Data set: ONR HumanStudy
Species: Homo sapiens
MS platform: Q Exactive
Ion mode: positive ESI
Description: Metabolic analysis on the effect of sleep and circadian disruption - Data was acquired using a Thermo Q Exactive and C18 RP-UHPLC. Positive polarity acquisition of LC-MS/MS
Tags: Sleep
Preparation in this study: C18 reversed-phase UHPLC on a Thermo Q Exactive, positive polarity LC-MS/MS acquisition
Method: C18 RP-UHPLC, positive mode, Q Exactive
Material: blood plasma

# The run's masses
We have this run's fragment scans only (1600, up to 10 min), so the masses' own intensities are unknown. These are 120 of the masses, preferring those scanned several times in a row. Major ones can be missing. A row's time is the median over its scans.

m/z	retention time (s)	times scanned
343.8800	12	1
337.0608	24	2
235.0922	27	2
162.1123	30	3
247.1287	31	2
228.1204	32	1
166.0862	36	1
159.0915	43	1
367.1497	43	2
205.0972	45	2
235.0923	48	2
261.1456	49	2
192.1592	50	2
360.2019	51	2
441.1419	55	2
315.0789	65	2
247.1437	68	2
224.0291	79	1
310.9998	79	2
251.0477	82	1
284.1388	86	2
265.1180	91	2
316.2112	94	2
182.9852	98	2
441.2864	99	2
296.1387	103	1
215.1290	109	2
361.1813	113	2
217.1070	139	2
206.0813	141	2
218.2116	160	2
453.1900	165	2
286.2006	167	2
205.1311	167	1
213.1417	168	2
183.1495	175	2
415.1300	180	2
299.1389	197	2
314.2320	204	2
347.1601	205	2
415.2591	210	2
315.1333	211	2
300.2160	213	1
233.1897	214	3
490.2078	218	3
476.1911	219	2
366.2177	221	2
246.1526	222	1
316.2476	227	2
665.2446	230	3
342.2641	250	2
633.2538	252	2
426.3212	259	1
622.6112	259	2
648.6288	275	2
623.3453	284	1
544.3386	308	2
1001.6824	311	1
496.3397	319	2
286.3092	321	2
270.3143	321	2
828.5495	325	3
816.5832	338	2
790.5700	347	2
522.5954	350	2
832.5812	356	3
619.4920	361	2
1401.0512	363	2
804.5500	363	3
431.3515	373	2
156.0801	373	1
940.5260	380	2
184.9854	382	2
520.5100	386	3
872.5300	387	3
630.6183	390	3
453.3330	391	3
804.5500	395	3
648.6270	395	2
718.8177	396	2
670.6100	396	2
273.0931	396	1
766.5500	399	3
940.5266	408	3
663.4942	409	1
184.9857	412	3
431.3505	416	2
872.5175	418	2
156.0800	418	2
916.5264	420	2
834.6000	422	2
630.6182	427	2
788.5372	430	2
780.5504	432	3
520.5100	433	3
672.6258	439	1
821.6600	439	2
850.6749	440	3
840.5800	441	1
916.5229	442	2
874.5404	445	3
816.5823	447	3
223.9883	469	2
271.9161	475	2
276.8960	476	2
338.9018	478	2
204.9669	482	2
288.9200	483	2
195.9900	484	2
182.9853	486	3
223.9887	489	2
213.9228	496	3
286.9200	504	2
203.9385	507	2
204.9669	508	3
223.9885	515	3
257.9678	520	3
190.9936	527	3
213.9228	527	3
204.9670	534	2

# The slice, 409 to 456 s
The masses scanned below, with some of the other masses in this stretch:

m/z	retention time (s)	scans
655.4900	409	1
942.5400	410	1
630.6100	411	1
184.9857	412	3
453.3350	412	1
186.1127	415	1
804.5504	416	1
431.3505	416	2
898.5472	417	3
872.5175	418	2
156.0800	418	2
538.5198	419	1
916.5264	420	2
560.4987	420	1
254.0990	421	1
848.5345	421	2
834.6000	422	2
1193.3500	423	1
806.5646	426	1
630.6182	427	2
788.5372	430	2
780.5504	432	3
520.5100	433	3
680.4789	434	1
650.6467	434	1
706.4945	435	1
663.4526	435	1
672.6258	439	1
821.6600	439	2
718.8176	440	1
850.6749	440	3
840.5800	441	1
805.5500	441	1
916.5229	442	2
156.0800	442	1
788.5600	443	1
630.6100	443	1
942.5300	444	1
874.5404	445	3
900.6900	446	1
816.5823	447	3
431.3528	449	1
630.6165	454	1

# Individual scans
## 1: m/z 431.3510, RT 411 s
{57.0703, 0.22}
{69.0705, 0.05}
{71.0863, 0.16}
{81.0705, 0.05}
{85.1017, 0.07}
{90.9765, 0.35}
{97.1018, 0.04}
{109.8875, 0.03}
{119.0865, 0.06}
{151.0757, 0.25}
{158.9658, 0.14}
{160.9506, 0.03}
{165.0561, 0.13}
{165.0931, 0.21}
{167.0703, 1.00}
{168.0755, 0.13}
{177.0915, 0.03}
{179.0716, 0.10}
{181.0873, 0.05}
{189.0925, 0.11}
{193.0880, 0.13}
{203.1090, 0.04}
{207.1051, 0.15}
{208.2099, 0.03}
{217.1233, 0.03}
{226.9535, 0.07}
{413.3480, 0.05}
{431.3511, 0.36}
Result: Composition C28H47O3+; not identified further. This scan alone may not settle the call.
Structure candidates for C28H46O3 [M+H]+, most likely first:
  21% CC(=CCC1=C(O)C(C)=C(C)C(=O)C1=O)CCCC(C)CCCC(C)CCCC(C)C
  15% CC1=C(C)C2=C(CCC(C)(CCCC(C)CCCC(C)CCCC(C)C)O2)C(=O)C1=O
  64% other

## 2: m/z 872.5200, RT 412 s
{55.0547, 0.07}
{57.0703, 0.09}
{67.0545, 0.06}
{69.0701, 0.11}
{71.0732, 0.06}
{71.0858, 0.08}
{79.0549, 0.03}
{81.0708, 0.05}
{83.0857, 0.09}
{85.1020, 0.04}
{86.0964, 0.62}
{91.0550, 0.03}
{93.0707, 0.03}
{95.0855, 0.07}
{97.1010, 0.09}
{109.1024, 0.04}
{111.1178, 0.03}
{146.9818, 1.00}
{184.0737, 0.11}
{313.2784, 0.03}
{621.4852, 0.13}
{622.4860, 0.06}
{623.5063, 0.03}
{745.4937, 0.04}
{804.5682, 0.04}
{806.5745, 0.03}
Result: Small ions: 97.1010 C7H13+, 86.0964 C5H12N+, 83.0857 C6H11+, 69.0701 C5H9+, 57.0703 C4H9+.

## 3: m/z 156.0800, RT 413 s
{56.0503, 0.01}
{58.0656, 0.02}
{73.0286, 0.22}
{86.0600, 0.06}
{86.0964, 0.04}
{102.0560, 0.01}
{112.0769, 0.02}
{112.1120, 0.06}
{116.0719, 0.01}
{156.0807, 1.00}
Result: Small ions: 56.0503 C3H6N+.

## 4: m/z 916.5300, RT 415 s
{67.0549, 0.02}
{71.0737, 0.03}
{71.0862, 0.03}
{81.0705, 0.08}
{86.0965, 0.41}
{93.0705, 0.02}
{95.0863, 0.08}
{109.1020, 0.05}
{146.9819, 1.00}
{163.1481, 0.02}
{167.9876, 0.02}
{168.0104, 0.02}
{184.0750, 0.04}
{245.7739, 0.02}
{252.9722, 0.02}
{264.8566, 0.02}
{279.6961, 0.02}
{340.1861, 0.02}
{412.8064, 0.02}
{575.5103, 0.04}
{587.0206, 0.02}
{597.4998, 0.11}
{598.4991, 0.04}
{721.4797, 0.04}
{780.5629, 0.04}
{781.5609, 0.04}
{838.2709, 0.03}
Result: Small ions: 95.0863 C7H11+, 86.0965 C5H12N+, 81.0705 C6H9+.

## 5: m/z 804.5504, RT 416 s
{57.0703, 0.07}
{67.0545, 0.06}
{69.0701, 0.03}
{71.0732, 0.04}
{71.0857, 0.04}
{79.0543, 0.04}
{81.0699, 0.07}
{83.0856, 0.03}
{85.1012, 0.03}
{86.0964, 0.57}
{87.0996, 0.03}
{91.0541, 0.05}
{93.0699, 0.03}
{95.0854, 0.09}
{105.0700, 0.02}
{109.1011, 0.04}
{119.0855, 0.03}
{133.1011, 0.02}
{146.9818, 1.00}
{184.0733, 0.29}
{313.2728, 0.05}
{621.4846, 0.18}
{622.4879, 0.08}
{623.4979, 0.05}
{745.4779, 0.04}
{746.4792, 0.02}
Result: C44H80NNaO8P+; most likely C44H80NO8P as [M+Na]+. No structure assigned. Likely class: Glycerophospholipids.

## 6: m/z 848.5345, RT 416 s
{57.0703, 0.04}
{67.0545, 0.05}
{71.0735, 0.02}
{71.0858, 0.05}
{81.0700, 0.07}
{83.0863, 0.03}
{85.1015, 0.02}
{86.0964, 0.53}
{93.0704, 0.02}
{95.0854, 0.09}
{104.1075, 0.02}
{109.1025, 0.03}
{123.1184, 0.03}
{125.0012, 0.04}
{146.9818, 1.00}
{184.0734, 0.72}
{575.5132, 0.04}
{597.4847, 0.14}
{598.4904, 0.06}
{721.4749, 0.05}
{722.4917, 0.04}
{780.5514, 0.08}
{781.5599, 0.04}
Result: Tentative composition C45H80NNaO10P+. Another ion of the same compound would help confirm this.

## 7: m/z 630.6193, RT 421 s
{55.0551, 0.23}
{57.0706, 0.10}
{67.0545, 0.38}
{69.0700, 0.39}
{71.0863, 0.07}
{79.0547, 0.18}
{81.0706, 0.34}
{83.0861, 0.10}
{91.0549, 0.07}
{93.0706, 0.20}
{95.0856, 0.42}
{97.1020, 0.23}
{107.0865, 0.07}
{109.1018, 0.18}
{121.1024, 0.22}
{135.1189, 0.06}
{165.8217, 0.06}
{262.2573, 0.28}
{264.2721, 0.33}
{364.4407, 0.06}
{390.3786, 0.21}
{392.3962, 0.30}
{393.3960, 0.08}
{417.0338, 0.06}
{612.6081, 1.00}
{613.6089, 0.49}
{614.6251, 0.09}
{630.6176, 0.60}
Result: Precursor loses H2O to 612.6081. Tentatively the lipid Cer 42:2;O2 (C42H81NO3, [M+H-H2O]+).

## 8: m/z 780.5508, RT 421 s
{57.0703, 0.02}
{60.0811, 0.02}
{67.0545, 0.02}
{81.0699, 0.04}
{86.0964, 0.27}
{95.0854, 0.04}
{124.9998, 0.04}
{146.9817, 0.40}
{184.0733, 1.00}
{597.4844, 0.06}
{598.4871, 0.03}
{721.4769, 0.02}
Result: Tentatively the lipid PC 36:5 (C44H78NO8P, [M+H]+).

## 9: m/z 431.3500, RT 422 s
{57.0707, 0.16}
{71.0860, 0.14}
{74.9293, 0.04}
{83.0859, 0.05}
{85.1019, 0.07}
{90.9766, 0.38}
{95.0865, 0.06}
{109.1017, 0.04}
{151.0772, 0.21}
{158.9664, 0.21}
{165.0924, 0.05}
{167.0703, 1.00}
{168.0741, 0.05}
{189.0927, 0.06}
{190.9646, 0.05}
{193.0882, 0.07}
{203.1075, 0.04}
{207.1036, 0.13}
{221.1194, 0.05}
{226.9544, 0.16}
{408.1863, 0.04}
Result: Small ions: 95.0865 C7H11+, 85.1019 C6H13+, 83.0859 C6H11+, 71.0860 C5H11+, 57.0707 C4H9+.

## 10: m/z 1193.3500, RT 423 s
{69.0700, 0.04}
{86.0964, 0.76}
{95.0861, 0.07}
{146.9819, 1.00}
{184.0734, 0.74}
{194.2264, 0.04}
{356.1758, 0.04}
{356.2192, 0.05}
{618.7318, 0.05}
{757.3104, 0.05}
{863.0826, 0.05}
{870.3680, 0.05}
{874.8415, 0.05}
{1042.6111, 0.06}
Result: Small ions: 95.0861 C7H11+, 86.0964 C5H12N+.

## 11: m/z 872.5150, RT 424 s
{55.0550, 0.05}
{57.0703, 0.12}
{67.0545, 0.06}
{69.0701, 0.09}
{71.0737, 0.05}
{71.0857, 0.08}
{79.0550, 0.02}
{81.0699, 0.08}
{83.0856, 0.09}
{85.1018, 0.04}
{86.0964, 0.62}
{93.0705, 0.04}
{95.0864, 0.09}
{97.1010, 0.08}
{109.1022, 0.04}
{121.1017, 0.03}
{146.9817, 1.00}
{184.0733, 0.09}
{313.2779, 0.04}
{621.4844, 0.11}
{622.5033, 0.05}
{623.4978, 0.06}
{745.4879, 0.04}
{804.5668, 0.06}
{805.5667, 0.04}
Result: Small ions: 95.0864 C7H11+, 86.0964 C5H12N+, 83.0856 C6H11+, 69.0701 C5H9+, 57.0703 C4H9+.

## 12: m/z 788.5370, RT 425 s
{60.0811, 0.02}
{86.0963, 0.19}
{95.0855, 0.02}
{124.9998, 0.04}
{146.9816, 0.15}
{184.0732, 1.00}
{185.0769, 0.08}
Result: Probably PS 36:2, C42H78NO10P, as [M+H]+.

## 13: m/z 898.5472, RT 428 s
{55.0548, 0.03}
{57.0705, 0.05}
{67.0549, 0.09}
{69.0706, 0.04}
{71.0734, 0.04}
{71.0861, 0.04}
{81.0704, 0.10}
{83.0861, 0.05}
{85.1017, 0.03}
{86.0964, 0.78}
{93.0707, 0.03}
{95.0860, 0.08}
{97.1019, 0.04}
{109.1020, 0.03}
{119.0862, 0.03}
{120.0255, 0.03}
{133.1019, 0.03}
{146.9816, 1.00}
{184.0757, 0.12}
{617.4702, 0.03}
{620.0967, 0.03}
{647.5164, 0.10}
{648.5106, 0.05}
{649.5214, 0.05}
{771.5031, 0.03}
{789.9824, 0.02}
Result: Small ions: 95.0860 C7H11+, 86.0964 C5H12N+, 83.0861 C6H11+, 81.0704 C6H9+, 67.0549 C5H7+.

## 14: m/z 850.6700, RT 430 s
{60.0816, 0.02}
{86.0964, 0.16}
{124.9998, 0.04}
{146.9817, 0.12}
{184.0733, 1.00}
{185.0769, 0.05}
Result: Probably PC O-42:5, C50H92NO7P, as [M+H]+.

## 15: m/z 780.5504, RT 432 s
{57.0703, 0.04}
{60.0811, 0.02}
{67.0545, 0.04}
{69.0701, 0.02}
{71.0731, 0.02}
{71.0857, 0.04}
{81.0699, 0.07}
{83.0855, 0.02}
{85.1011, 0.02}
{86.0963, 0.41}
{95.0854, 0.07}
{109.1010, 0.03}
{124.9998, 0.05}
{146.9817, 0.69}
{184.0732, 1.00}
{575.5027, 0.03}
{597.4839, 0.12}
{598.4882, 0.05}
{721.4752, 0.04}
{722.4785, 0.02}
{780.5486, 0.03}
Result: Tentatively the lipid PC 36:5 (C44H78NO8P, [M+H]+).

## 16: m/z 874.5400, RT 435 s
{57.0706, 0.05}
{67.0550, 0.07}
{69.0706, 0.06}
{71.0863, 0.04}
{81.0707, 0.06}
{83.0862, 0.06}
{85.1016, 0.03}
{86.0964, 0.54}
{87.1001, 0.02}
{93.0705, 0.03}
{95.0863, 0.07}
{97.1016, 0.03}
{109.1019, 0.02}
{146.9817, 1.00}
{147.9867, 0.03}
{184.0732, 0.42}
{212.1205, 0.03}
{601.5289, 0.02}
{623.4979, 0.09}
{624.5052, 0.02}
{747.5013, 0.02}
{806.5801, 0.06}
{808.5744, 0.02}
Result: Small ions: 95.0863 C7H11+, 86.0964 C5H12N+, 83.0862 C6H11+, 81.0707 C6H9+, 67.0550 C5H7+.

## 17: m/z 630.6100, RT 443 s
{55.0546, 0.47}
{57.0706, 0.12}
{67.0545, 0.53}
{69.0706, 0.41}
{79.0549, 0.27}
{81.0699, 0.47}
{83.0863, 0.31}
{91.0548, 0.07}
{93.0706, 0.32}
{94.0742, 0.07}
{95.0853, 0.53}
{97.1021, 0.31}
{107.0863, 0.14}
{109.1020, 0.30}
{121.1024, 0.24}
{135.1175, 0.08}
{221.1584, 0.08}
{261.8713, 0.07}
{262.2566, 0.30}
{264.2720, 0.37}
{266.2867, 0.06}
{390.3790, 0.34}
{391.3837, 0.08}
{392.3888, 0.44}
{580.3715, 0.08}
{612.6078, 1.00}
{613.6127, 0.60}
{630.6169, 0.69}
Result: Small ions: 95.0853 C7H11+, 81.0699 C6H9+, 69.0706 C5H9+, 67.0545 C5H7+, 55.0546 C4H7+.

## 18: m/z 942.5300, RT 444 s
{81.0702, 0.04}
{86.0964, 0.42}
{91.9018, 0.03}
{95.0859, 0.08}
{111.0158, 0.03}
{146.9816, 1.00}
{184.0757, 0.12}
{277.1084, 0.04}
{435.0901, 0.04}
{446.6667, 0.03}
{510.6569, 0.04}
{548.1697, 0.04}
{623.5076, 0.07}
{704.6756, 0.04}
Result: Small ions: 95.0859 C7H11+, 86.0964 C5H12N+.

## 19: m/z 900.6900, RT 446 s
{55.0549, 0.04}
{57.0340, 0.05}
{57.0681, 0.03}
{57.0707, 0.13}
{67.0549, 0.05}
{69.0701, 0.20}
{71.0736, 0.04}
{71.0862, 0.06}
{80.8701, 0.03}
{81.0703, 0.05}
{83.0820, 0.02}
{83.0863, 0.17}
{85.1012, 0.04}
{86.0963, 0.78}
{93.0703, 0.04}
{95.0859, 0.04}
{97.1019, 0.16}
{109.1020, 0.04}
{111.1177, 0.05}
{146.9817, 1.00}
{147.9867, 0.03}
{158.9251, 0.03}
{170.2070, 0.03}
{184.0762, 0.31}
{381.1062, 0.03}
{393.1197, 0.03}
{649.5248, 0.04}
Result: Small ions: 97.1019 C7H13+, 86.0963 C5H12N+, 83.0863 C6H11+, 69.0701 C5H9+, 57.0707 C4H9+.

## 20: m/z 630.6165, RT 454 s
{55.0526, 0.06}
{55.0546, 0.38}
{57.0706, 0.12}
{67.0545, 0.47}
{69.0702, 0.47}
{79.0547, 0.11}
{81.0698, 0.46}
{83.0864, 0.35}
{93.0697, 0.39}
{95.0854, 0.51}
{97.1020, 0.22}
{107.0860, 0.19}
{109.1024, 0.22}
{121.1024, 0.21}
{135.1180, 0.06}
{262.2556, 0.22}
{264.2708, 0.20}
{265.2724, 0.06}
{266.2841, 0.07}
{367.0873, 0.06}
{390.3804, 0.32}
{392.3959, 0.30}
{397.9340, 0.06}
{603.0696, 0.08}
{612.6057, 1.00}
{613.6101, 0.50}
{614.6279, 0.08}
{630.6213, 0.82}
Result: Precursor loses H2O to 612.6057. Tentatively the lipid Cer 42:2;O2 (C42H81NO3, [M+H-H2O]+).

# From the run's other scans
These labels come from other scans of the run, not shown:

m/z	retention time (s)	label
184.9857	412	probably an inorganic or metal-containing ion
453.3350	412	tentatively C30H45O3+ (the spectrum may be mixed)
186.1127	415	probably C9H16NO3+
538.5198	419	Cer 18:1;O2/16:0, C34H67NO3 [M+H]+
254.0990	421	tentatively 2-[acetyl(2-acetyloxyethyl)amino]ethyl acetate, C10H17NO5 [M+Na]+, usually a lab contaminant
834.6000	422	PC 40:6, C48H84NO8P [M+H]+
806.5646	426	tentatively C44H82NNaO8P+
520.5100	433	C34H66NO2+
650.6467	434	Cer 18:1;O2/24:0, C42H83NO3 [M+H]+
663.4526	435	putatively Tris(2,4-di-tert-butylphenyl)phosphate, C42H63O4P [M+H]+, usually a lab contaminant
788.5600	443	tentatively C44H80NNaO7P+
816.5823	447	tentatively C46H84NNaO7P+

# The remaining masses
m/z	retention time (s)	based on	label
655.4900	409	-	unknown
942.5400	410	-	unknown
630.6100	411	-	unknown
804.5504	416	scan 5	probably C44H80NO8P [M+Na]+
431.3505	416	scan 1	probably C28H47O3+
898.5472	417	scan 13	unknown
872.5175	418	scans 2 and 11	unknown
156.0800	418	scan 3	unknown
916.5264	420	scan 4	unknown
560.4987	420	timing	probably [M+Na]+ of the molecule that gives 538.5198 (Cer 18:1;O2/16:0)
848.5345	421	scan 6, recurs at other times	tentatively C45H80NNaO10P+ (perhaps background, or a peak's tail)
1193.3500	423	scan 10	unknown
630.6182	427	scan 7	tentatively Cer 42:2;O2, C42H81NO3 [M+H-H2O]+
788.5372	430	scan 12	likely PS 36:2, C42H78NO10P [M+H]+
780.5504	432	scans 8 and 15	tentatively PC 36:5, C44H78NO8P [M+H]+
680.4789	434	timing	probably [M+NH4]+ of the molecule that gives 663.4526 (putatively Tris(2,4-di-tert-butylphenyl)phosphate), usually a lab contaminant
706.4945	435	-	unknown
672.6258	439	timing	probably [M+Na]+ of the molecule that gives 650.6467 (Cer 18:1;O2/24:0)
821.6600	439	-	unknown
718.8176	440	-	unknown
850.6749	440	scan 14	likely PC O-42:5, C50H92NO7P [M+H]+
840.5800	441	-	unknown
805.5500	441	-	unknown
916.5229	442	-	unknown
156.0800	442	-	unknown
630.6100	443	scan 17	unknown
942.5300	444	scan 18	unknown
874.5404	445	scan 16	unknown
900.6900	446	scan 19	unknown
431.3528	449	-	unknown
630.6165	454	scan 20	tentatively Cer 42:2;O2, C42H81NO3 [M+H-H2O]+

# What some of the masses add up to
- At 419 s, 2 masses probably come from one molecule, Cer 18:1;O2/16:0 (C34H67NO3): 538.5198 [M+H]+ and 560.4987 [M+Na]+.
- At 434 s, 2 masses probably come from one molecule, Cer 18:1;O2/24:0 (C42H83NO3): 650.6467 [M+H]+ and 672.6258 [M+Na]+.
- At 435 s, 2 masses probably come from one molecule, putatively Tris(2,4-di-tert-butylphenyl)phosphate (C42H63O4P), usually a lab contaminant: 663.4526 [M+H]+ and 680.4789 [M+NH4]+.